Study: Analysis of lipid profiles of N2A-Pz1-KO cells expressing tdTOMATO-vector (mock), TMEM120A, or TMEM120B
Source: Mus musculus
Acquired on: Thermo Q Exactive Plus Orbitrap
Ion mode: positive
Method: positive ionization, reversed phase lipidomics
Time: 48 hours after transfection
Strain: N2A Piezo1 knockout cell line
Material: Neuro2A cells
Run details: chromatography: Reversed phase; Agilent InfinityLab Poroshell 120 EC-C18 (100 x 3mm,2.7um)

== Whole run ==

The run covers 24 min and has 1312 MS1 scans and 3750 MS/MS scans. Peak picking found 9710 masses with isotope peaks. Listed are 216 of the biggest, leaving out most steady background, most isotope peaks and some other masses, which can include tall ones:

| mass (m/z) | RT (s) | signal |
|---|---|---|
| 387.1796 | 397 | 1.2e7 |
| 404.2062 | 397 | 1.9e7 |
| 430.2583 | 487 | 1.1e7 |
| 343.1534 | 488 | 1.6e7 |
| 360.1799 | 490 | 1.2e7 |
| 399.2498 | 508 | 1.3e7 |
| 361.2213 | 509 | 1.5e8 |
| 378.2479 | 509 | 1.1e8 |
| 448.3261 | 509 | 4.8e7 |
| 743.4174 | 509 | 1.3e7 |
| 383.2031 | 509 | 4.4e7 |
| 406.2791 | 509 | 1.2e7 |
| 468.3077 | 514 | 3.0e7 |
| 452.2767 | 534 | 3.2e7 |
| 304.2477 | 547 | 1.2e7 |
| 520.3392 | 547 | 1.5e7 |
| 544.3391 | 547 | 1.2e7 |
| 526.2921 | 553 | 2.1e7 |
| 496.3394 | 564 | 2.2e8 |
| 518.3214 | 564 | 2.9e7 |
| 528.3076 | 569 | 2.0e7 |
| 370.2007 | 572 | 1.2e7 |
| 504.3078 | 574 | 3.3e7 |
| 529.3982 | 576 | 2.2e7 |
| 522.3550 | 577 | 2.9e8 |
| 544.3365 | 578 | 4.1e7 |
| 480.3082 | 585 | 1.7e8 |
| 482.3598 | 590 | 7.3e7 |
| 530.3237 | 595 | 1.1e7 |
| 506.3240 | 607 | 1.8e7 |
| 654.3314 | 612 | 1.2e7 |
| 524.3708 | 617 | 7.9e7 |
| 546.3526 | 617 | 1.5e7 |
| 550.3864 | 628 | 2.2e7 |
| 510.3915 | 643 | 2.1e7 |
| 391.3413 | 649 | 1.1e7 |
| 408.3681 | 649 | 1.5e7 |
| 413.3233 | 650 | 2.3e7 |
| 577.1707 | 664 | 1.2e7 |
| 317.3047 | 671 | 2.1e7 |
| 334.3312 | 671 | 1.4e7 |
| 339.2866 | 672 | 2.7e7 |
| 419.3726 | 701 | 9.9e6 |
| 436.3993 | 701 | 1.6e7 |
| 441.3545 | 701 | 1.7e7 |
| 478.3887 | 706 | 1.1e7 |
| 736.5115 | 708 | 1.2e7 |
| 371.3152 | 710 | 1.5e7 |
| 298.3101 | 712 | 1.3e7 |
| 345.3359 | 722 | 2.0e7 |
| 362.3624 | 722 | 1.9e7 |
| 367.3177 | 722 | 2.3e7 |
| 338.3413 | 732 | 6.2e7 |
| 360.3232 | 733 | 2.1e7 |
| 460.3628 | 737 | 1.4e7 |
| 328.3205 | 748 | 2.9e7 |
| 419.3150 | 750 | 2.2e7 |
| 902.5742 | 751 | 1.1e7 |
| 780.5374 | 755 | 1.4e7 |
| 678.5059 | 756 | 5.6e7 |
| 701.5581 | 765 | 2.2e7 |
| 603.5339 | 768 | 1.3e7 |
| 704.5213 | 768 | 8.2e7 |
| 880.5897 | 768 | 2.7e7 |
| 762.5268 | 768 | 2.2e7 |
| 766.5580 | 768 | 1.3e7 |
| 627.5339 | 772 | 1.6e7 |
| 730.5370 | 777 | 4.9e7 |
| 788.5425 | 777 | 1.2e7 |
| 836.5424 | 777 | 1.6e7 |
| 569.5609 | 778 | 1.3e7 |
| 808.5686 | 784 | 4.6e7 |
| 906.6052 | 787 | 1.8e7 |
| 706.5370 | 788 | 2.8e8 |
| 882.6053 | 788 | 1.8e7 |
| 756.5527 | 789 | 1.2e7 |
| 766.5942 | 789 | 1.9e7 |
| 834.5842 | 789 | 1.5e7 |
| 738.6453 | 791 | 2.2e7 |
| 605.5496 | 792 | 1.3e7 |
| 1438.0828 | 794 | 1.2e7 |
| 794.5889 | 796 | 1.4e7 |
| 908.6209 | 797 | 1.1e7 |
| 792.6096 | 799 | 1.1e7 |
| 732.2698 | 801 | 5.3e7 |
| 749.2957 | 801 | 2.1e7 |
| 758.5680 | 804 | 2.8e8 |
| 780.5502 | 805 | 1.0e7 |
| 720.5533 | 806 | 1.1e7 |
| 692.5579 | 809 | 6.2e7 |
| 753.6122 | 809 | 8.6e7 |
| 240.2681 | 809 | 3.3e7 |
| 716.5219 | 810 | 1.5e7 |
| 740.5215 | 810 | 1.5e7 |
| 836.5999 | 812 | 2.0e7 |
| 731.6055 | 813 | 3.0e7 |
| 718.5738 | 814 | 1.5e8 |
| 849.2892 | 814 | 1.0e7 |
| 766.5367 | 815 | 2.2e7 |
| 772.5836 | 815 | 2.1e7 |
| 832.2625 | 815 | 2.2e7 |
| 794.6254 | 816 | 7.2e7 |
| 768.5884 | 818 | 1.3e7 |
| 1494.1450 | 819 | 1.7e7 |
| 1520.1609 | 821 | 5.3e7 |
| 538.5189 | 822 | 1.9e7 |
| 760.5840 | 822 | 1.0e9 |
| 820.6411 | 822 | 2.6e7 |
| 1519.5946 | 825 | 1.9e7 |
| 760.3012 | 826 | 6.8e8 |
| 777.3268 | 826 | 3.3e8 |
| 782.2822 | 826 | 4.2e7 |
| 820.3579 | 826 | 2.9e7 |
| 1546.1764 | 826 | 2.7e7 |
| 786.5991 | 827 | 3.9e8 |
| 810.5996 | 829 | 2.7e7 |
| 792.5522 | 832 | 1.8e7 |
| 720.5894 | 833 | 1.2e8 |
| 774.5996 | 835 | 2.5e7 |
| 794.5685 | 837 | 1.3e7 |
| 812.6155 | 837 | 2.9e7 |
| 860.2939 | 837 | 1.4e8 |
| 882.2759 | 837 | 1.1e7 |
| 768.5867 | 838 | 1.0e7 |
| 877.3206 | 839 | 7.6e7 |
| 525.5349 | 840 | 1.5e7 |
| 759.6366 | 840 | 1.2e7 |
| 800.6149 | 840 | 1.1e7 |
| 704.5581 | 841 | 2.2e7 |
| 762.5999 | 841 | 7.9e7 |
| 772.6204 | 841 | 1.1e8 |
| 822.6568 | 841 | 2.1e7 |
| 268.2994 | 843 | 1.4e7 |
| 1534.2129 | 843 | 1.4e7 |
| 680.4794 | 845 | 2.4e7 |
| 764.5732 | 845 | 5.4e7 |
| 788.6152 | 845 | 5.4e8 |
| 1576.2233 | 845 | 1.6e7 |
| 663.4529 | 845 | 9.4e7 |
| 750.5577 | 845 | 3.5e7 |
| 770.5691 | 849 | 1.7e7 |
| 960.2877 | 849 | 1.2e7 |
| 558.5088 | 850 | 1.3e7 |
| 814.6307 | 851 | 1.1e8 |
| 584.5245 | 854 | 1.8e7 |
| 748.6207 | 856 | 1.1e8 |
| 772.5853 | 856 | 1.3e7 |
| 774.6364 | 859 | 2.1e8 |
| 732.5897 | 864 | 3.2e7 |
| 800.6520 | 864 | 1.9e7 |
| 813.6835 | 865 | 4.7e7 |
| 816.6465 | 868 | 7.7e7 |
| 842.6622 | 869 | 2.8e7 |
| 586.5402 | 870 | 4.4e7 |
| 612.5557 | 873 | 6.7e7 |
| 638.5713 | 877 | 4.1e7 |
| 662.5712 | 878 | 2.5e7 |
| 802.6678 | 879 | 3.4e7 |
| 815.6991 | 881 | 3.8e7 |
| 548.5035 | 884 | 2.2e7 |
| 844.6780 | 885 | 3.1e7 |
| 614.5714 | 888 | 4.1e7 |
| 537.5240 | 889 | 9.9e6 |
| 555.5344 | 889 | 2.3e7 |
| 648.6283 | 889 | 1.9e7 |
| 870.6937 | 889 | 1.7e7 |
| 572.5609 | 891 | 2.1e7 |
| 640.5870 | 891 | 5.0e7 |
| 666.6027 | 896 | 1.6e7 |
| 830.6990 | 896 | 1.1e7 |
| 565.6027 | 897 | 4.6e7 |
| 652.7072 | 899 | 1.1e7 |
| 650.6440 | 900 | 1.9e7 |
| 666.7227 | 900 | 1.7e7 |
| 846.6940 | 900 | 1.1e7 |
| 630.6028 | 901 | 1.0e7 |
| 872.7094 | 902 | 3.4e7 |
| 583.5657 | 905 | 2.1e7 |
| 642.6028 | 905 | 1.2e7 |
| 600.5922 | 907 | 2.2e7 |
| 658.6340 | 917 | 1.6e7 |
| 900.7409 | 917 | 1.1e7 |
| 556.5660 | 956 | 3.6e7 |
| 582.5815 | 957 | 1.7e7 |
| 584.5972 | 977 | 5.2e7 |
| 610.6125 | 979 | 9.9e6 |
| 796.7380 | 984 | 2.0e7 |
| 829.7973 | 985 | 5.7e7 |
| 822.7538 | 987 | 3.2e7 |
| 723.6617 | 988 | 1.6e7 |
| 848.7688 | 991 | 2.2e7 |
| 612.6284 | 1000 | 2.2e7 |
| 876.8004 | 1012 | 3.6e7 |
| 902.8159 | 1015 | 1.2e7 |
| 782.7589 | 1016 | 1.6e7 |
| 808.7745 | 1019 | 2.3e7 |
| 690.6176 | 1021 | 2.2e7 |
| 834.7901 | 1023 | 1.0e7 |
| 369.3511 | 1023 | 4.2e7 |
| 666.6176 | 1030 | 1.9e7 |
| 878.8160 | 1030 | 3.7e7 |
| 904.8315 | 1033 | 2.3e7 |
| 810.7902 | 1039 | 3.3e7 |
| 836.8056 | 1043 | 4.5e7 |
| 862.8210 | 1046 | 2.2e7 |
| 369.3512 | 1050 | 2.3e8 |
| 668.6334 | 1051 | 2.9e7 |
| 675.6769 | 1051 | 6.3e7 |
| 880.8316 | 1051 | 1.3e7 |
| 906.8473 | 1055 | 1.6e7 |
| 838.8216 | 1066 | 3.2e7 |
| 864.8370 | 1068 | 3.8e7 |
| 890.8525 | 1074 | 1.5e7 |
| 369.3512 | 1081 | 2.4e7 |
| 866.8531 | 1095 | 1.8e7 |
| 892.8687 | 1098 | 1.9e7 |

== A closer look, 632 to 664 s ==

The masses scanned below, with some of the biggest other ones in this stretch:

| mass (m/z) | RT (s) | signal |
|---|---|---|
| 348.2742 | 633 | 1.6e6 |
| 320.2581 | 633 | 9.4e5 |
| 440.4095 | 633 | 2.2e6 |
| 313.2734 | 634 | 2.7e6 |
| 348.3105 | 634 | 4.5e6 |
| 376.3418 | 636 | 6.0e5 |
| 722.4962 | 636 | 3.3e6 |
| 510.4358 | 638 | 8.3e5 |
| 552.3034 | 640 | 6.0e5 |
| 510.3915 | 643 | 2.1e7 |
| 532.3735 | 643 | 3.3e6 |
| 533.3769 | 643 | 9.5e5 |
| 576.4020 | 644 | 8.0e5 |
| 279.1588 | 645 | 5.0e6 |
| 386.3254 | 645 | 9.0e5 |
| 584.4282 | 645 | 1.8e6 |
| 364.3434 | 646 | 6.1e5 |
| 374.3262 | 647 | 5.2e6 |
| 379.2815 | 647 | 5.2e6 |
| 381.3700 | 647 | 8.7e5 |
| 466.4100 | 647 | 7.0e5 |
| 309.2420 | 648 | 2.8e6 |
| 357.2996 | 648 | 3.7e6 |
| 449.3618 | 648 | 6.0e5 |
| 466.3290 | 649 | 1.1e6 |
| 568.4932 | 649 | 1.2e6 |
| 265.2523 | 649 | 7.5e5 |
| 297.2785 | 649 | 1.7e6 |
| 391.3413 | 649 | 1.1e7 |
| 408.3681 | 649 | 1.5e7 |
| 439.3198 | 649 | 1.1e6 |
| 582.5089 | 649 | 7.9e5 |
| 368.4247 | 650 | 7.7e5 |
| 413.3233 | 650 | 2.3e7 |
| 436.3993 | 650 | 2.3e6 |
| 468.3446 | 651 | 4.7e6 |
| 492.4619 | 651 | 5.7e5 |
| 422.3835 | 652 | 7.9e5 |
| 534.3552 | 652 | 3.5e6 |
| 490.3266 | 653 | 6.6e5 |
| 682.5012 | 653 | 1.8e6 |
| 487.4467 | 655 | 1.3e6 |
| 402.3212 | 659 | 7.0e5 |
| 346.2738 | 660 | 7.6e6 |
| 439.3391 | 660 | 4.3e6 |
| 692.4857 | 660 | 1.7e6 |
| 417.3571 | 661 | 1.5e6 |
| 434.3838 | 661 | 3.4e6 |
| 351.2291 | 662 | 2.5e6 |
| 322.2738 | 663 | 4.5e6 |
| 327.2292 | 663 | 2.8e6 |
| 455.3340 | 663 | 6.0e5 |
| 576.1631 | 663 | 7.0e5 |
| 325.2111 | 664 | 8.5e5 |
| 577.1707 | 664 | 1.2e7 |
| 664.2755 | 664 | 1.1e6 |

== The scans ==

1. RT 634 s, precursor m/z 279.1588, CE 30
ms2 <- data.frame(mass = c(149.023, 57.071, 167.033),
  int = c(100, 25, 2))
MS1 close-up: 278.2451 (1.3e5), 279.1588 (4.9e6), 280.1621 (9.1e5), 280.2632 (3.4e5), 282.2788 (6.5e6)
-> C16H23O4+; most likely C16H22O4 as [M+H]+. No structure assigned. Class: Benzene and substituted derivatives.
Annotated peaks: 57.071 C4H9+; 149.023 C8H5O3+ (C8H18O lost)

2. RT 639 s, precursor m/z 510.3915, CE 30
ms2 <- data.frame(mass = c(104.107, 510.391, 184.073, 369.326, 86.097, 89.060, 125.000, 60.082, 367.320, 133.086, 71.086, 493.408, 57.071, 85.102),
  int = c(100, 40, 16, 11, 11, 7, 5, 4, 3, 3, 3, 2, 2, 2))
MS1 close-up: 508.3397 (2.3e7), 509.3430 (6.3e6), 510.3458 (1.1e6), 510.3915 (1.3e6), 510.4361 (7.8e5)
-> C26H57NO6P+; most likely C26H56NO6P as [M+H]+. No structure assigned. Class: Glycerophospholipids. The spectrum may be mixed.
Annotated peaks: 86.097 C5H12N+; 104.107 C5H14NO+; 125.000 C2H6O4P+; 184.073 C5H15NO4P+; 510.391 C26H57NO6P+ (precursor)

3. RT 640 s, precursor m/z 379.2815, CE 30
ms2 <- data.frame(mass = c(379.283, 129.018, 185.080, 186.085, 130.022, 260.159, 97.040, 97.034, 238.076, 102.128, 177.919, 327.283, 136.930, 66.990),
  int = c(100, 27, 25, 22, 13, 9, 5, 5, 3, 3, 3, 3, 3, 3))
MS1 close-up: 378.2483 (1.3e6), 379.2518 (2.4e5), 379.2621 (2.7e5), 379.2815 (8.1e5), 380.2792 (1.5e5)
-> The ion is C21H40NaO4+. This ion alone may not settle the call.

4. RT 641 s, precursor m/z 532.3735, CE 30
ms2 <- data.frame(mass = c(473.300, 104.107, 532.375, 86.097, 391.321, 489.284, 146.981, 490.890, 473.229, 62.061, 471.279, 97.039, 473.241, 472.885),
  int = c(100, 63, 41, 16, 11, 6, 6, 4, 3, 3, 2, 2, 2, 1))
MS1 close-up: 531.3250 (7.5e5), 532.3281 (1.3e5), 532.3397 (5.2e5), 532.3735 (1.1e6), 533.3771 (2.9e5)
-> Comes out with scan 2, and the two masses fit one molecule, C26H56NO6P, as [M+H]+ there and [M+Na]+ here. So this ion is probably C26H56NNaO6P+.

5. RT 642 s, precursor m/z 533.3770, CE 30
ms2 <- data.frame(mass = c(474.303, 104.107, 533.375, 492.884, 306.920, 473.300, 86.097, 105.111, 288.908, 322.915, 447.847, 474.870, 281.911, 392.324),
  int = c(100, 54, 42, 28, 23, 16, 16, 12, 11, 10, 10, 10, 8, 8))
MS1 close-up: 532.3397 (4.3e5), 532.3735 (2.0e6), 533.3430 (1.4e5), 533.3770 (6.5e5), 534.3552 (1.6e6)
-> The ion is C26H56NNaO6P+. What was isolated is the M+1 isotope of that ion.

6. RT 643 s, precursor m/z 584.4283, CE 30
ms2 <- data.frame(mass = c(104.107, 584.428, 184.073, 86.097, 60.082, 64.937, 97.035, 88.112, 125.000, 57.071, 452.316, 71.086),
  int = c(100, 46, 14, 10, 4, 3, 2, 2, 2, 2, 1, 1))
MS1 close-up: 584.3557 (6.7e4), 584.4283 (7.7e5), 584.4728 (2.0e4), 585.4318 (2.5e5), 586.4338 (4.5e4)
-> Ranked ion formulas (unconfirmed): C29H63NO8P+ 0.81. If right, neutral C29H62NO8P, [M+H]+. Under C29H63NO8P+: assigned product ions: 184.073 C5H15NO4P+, 104.107 C5H14NO+, 86.097 C5H12N+, 60.082 C3H10N+.

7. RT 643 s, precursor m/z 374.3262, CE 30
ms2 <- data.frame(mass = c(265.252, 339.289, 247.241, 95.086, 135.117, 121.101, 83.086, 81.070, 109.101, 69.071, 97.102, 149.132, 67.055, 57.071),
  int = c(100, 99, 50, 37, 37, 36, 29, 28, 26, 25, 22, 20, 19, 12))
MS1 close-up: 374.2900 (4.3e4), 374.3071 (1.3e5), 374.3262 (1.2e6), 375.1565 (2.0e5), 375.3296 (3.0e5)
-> Appears at about the same time as scan 3, and the two masses fit one molecule, C21H40O4, as [M+Na]+ there and [M+NH4]+ here. So this ion is probably C21H44NO4+.
Annotated peaks: 57.071 C4H9+; 67.055 C5H7+; 69.071 C5H9+; 81.070 C6H9+; 83.086 C6H11+; 95.086 C7H11+; 97.102 C7H13+; 109.101 C8H13+; 121.101 C9H13+; 135.117 C10H15+; 149.132 C11H17+

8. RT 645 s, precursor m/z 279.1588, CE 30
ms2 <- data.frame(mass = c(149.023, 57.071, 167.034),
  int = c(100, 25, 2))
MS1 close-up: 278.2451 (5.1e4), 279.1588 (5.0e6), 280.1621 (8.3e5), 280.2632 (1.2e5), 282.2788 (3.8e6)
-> C16H23O4+; most likely C16H22O4 as [M+H]+. No structure assigned. Class: Benzene and substituted derivatives.
Annotated peaks: 57.071 C4H9+; 149.023 C8H5O3+ (C8H18O lost)

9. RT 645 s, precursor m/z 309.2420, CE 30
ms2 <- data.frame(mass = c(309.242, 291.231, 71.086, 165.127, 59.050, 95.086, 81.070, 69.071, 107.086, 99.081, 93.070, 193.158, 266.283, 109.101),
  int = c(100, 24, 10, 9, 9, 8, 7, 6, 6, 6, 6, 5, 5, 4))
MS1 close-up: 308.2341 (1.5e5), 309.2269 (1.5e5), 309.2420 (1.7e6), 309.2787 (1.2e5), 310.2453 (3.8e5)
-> C19H33O3+; most likely C19H32O3 as [M+H]+. No structure assigned.
Annotated peaks: 59.050 C3H7O+; 69.071 C5H9+; 71.086 C5H11+; 81.070 C6H9+; 93.070 C7H9+; 95.086 C7H11+; 99.081 C6H11O+; 107.086 C8H11+; 109.101 C8H13+; 165.127 C11H17O+ (C8H16O2 lost); 193.158 C13H21O+ (C6H12O2 lost); 309.242 C19H33O3+ (precursor)

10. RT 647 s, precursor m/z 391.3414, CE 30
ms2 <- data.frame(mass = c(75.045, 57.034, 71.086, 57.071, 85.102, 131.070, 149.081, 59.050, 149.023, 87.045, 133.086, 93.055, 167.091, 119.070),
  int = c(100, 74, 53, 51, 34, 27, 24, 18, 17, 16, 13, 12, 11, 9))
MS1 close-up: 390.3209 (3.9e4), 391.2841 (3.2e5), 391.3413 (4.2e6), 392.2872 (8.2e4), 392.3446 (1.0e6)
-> [M+H]+ of C22H46O5; a weak lead is 3-(3-hexadecoxy-2-hydroxypropoxy)propane-1,2-diol, CCCCCCCCCCCCCCCCOCC(O)COCC(O)CO or something close to it. Class: Glycerolipids.
Annotated peaks: 57.034 C3H5O+; 57.071 C4H9+; 59.050 C3H7O+; 71.086 C5H11+; 75.045 C3H7O2+; 85.102 C6H13+; 87.045 C4H7O2+; 93.055 C3H9O3+; 119.070 C5H11O3+; 131.070 C6H11O3+; 149.081 C6H13O4+; 167.091 C6H15O5+
Chance of each structure for C22H46O5 [M+H]+: 3-(3-hexadecoxy-2-hydroxypropoxy)propane-1,2-diol, CCCCCCCCCCCCCCCCOCC(O)COCC(O)CO: 0.22; CC(C)CCCC(C)CCCC(C)CCCOCC(O)COCC(O)CO: 0.14; something else: 0.64

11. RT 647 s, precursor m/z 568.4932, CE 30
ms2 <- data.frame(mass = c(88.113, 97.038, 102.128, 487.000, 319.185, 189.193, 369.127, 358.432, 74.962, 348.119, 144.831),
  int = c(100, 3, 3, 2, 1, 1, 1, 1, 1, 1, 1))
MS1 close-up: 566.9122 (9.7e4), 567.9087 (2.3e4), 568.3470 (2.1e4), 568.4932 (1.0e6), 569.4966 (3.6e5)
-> Small ions: 88.113 C5H14N+. Ranked ion formulas (unconfirmed): C34H66NO5+ 0.86.

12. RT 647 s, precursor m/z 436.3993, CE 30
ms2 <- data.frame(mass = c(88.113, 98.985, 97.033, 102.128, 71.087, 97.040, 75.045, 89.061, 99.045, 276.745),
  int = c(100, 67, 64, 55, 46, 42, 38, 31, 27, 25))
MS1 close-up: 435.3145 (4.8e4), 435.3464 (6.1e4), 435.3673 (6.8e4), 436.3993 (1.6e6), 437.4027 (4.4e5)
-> Small ions: 102.128 C6H16N+, 97.040 C4H5N2O+, 88.113 C5H14N+, 75.045 C3H7O2+.

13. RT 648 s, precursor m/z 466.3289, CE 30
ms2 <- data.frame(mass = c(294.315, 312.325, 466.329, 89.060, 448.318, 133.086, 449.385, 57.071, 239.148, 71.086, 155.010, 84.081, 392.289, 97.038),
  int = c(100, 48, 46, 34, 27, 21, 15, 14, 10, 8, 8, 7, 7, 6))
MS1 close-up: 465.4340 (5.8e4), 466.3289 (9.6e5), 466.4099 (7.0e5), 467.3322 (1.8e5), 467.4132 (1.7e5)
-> The ion is C23H49NO6P+.

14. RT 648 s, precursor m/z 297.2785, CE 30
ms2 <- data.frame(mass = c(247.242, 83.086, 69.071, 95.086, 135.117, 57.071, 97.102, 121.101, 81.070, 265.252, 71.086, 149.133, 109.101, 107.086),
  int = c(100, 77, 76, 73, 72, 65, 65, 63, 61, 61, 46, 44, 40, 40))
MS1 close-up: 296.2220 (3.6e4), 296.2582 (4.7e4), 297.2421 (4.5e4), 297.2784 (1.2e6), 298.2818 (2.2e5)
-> Tentatively the lipid FA 18:1 methyl ester (C19H36O2, [M+H]+).
Annotated peaks: 57.071 C4H9+; 69.071 C5H9+; 71.086 C5H11+; 81.070 C6H9+; 83.086 C6H11+; 95.086 C7H11+; 97.102 C7H13+; 107.086 C8H11+; 109.101 C8H13+ (C11H24O2 lost); 121.101 C9H13+; 135.117 C10H15+; 149.133 C11H17+; 247.242 C18H31+; 265.252 C18H33O+ (CH4O lost)

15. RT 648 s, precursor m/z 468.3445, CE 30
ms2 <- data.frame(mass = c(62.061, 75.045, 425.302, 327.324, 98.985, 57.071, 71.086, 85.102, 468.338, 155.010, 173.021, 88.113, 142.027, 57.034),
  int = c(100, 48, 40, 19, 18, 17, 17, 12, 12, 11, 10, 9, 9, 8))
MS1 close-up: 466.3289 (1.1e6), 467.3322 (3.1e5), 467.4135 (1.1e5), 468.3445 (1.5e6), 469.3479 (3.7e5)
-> Tentatively the lipid LPE O-18:0 (C23H50NO6P, [M+H]+).
Annotated peaks: 57.034 C3H5O+; 57.071 C4H9+; 62.061 C2H8NO+; 71.086 C5H11+; 75.045 C3H7O2+; 85.102 C6H13+; 88.113 C5H14N+; 98.985 H4O4P+; 142.027 C2H9NO4P+; 155.010 C3H8O5P+; 173.021 C3H10O6P+

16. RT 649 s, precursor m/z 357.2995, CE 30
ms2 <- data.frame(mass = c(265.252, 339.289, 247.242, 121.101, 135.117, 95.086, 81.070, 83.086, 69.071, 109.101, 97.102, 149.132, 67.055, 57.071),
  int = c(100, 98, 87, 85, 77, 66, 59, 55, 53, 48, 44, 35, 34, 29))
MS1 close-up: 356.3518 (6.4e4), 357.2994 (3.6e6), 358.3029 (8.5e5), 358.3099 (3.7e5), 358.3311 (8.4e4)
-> Elutes with scan 3, and together they fit one molecule, C21H40O4, as [M+Na]+ there and [M+H]+ here. That would make the ion C21H41O4+.
Annotated peaks: 57.071 C4H9+; 67.055 C5H7+; 69.071 C5H9+; 81.070 C6H9+; 83.086 C6H11+; 95.086 C7H11+; 97.102 C7H13+; 109.101 C8H13+; 121.101 C9H13+; 135.117 C10H15+; 149.132 C11H17+

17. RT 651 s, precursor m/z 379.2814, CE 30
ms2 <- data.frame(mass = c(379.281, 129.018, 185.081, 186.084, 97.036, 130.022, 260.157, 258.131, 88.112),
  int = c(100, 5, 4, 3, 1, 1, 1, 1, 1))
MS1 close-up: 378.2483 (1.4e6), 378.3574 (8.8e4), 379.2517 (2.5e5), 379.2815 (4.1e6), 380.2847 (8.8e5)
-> The ion is C21H40NaO4+. This ion alone may not settle the call.

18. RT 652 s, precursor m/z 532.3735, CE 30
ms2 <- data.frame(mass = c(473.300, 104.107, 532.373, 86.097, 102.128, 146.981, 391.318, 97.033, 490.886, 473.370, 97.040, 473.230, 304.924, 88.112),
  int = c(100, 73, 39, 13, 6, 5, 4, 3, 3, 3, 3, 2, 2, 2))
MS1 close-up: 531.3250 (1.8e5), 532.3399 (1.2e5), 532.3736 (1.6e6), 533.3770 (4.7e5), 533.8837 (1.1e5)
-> This mass peaks at the same time as that of scan 2, and together they fit one molecule, C26H56NO6P, as [M+H]+ there and [M+Na]+ here. So this ion is probably C26H56NNaO6P+.

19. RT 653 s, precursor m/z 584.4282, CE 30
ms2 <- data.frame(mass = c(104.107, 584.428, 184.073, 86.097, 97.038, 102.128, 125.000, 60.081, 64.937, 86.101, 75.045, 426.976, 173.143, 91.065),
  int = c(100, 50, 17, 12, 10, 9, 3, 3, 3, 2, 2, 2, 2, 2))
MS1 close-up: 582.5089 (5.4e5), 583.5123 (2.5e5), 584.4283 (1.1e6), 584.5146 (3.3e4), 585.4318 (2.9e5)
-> Ranked ion formulas (unconfirmed): C29H63NO8P+ 0.84. If right, neutral C29H62NO8P, [M+H]+. Under C29H63NO8P+: assigned ions: 184.073 C5H15NO4P+, 104.107 C5H14NO+, 102.128 C6H16N+, 86.097 C5H12N+.

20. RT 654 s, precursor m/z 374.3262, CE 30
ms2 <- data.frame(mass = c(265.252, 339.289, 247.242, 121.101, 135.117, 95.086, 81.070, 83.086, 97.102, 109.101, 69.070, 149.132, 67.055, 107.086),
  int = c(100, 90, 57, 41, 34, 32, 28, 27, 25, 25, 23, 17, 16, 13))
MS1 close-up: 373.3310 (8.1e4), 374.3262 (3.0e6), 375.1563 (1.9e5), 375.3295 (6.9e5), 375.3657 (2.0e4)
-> This mass peaks at the same time as that of scan 3, and the two masses fit one molecule, C21H40O4, as [M+Na]+ there and [M+NH4]+ here. The ion is then C21H44NO4+.
Annotated peaks: 67.055 C5H7+; 69.070 C5H9+; 81.070 C6H9+; 83.086 C6H11+; 95.086 C7H11+; 97.102 C7H13+; 107.086 C8H11+; 109.101 C8H13+; 121.101 C9H13+; 135.117 C10H15+; 149.132 C11H17+; 247.242 C18H31+

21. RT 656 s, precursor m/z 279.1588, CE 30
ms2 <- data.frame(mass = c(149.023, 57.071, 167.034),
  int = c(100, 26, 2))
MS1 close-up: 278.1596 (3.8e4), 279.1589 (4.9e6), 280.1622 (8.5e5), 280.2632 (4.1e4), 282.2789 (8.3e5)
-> C16H23O4+; most likely C16H22O4 as [M+H]+. No structure assigned.
Annotated peaks: 57.071 C4H9+; 149.023 C8H5O3+ (C8H18O lost)

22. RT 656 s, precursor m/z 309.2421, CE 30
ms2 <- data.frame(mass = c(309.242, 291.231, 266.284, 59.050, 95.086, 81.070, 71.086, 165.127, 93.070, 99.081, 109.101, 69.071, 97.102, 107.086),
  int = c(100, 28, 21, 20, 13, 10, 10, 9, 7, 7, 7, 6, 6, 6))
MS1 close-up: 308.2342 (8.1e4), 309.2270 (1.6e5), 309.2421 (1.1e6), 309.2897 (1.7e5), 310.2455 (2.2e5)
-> C19H33O3+; most likely C19H32O3 as [M+H]+. No structure assigned.
Annotated peaks: 59.050 C3H7O+; 69.071 C5H9+; 71.086 C5H11+; 81.070 C6H9+; 93.070 C7H9+; 95.086 C7H11+; 97.102 C7H13+; 99.081 C6H11O+; 107.086 C8H11+; 109.101 C8H13+; 165.127 C11H17O+ (C8H16O2 lost); 309.242 C19H33O3+ (precursor)

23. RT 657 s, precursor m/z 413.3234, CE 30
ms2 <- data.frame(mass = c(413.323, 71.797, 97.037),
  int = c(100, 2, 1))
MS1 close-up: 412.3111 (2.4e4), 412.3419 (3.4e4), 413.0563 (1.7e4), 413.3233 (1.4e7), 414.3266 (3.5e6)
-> Appears at about the same time as scan 10, and together they fit one molecule, C22H46O5, as [M+H]+ there and [M+Na]+ here. So this ion is probably C22H46NaO5+.

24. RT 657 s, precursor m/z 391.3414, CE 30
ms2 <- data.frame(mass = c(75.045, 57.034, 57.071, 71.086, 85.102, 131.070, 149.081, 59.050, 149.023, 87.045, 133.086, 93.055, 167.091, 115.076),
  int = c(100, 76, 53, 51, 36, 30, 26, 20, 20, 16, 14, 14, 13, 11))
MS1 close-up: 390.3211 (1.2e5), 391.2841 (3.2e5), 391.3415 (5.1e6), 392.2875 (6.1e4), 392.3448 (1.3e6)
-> [M+H]+ of C22H46O5; a weak lead is 3-(3-hexadecoxy-2-hydroxypropoxy)propane-1,2-diol, CCCCCCCCCCCCCCCCOCC(O)COCC(O)CO or something close to it. Class: Glycerolipids.
Annotated peaks: 57.034 C3H5O+; 57.071 C4H9+; 59.050 C3H7O+; 71.086 C5H11+; 75.045 C3H7O2+; 85.102 C6H13+; 87.045 C4H7O2+; 93.055 C3H9O3+; 115.076 C6H11O2+; 131.070 C6H11O3+; 149.081 C6H13O4+; 167.091 C6H15O5+
Chance of each structure for C22H46O5 [M+H]+: 3-(3-hexadecoxy-2-hydroxypropoxy)propane-1,2-diol, CCCCCCCCCCCCCCCCOCC(O)COCC(O)CO: 0.22; CC(C)CCCC(C)CCCC(C)CCCOCC(O)COCC(O)CO: 0.14; something else: 0.64

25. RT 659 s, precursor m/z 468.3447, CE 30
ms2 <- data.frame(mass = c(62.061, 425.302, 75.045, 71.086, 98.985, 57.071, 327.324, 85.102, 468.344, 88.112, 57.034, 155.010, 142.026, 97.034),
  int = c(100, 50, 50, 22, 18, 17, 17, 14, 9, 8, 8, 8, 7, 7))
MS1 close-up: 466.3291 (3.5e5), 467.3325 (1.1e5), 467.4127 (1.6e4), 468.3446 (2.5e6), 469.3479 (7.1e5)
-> Tentatively the lipid LPE O-18:0 (C23H50NO6P, [M+H]+).
Annotated peaks: 57.034 C3H5O+; 57.071 C4H9+; 62.061 C2H8NO+; 71.086 C5H11+; 75.045 C3H7O2+; 85.102 C6H13+; 88.112 C5H14N+; 98.985 H4O4P+; 142.026 C2H9NO4P+; 155.010 C3H8O5P+; 468.344 C23H51NO6P+ (precursor)

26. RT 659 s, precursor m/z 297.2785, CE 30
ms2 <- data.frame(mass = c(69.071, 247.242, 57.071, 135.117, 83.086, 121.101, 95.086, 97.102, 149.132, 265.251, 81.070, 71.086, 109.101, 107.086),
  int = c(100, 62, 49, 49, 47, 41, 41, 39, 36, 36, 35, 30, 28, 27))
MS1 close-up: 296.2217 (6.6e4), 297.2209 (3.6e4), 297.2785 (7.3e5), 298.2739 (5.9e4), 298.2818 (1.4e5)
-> Tentatively the lipid FA 18:1 methyl ester (C19H36O2, [M+H]+).
Annotated peaks: 57.071 C4H9+; 69.071 C5H9+; 71.086 C5H11+; 81.070 C6H9+; 83.086 C6H11+; 95.086 C7H11+; 97.102 C7H13+; 107.086 C8H11+; 109.101 C8H13+ (C11H24O2 lost); 121.101 C9H13+; 135.117 C10H15+; 149.132 C11H17+; 247.242 C18H31+

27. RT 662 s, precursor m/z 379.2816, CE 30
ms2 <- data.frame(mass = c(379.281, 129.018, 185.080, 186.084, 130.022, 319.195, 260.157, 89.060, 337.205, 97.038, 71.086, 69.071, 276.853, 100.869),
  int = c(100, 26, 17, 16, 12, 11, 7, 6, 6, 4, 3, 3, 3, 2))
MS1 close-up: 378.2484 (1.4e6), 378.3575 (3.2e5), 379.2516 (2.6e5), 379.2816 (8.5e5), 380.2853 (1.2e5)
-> The ion is C21H40NaO4+. This ion alone may not settle the call.

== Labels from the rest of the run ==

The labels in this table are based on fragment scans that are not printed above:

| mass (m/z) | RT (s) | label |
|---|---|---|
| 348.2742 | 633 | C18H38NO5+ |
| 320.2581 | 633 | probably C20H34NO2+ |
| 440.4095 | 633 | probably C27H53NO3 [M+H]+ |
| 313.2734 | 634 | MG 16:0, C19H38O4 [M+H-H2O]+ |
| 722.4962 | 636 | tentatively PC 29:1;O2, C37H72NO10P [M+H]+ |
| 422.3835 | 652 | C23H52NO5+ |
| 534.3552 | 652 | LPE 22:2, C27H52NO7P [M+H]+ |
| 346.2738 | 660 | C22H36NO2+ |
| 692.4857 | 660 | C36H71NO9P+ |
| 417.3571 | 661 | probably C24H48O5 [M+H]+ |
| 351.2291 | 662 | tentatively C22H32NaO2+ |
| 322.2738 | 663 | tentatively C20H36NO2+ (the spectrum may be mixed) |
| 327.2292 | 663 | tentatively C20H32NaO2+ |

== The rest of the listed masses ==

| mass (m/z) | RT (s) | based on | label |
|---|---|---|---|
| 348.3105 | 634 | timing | probably [M+NH4]+ of the molecule that gives 313.2734 (MG 16:0) |
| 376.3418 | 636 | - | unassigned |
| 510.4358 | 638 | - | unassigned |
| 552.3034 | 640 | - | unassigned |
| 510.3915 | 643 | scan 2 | probably C26H56NO6P [M+H]+ (the spectrum may be mixed) |
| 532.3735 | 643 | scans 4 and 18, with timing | probably [M+Na]+ of the molecule that gives 510.3915 (C26H56NO6P) |
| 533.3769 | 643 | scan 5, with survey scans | probably an isotope peak of 532.3735 |
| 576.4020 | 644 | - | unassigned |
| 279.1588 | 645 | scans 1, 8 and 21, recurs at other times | probably C16H22O4 [M+H]+ (perhaps background, or a peak's tail) |
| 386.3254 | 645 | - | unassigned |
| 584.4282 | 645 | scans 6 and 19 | unassigned |
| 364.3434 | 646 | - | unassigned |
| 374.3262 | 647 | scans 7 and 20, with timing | probably [M+NH4]+ of the molecule that gives 379.2815 (C21H40O4) |
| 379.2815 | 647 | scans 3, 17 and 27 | probably C21H40NaO4+, which with 357.2996 and 374.3262 fits [M+Na]+ of C21H40O4 |
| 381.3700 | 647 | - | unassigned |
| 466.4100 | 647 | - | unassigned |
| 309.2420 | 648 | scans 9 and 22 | probably C19H32O3 [M+H]+ |
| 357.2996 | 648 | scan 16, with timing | probably [M+H]+ of the molecule that gives 379.2815 (C21H40O4) |
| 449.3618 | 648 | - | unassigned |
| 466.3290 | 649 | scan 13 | probably C23H49NO6P+ |
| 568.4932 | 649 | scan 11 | unassigned |
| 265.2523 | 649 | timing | probably an in-source fragment of the molecule that gives 297.2785 (tentatively FA 18:1 methyl ester) |
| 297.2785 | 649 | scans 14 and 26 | tentatively FA 18:1 methyl ester, C19H36O2 [M+H]+ |
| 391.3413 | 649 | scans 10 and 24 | tentatively 3-(3-hexadecoxy-2-hydroxypropoxy)propane-1,2-diol or an isomer, C22H46O5 [M+H]+, usually a lab contaminant |
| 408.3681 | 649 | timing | probably [M+NH4]+ of the molecule that gives 391.3413 (C22H46O5), usually a lab contaminant |
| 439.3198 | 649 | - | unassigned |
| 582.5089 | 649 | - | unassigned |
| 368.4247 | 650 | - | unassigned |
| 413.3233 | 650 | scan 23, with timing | probably [M+Na]+ of the molecule that gives 391.3413 (C22H46O5), usually a lab contaminant |
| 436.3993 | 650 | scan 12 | unassigned |
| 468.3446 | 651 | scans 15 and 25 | tentatively LPE O-18:0, C23H50NO6P [M+H]+ |
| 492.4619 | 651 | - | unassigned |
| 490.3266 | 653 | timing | probably [M+Na]+ of the molecule that gives 468.3446 (tentatively LPE O-18:0) |
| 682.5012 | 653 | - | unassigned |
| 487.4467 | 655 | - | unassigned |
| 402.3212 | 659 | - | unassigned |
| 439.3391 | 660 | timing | probably [M+Na]+ of the molecule that gives 417.3571 (C24H48O5) |
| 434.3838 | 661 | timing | probably [M+NH4]+ of the molecule that gives 417.3571 (C24H48O5) |
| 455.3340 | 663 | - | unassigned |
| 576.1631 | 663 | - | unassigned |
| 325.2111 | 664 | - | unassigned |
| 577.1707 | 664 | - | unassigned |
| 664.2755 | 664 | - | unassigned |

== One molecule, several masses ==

- At 634 s, 2 masses probably come from one molecule, MG 16:0 (C19H38O4): 313.2734 [M+H-H2O]+ and 348.3105 [M+NH4]+.
- At 643 s, 2 masses probably come from one molecule, C26H56NO6P: 510.3915 [M+H]+ and 532.3735 [M+Na]+.
- At 647 s, 3 masses probably come from one molecule, C21H40O4: 379.2815 [M+Na]+, 357.2996 [M+H]+ and 374.3262 [M+NH4]+.
- At 649 s, 3 masses probably come from one molecule, tentatively 3-(3-hexadecoxy-2-hydroxypropoxy)propane-1,2-diol or an isomer (C22H46O5), usually a lab contaminant: 391.3413 [M+H]+, 413.3233 [M+Na]+ and 408.3681 [M+NH4]+.
- At 649 s, 2 masses probably come from one molecule, tentatively FA 18:1 methyl ester (C19H36O2): 297.2785 [M+H]+ and 265.2523 fragment.
- At 651 s, 2 masses probably come from one molecule, tentatively LPE O-18:0 (C23H50NO6P): 468.3446 [M+H]+ and 490.3266 [M+Na]+.
- At 661 s, 3 masses probably come from one molecule, C24H48O5: 417.3571 [M+H]+, 439.3391 [M+Na]+ and 434.3838 [M+NH4]+.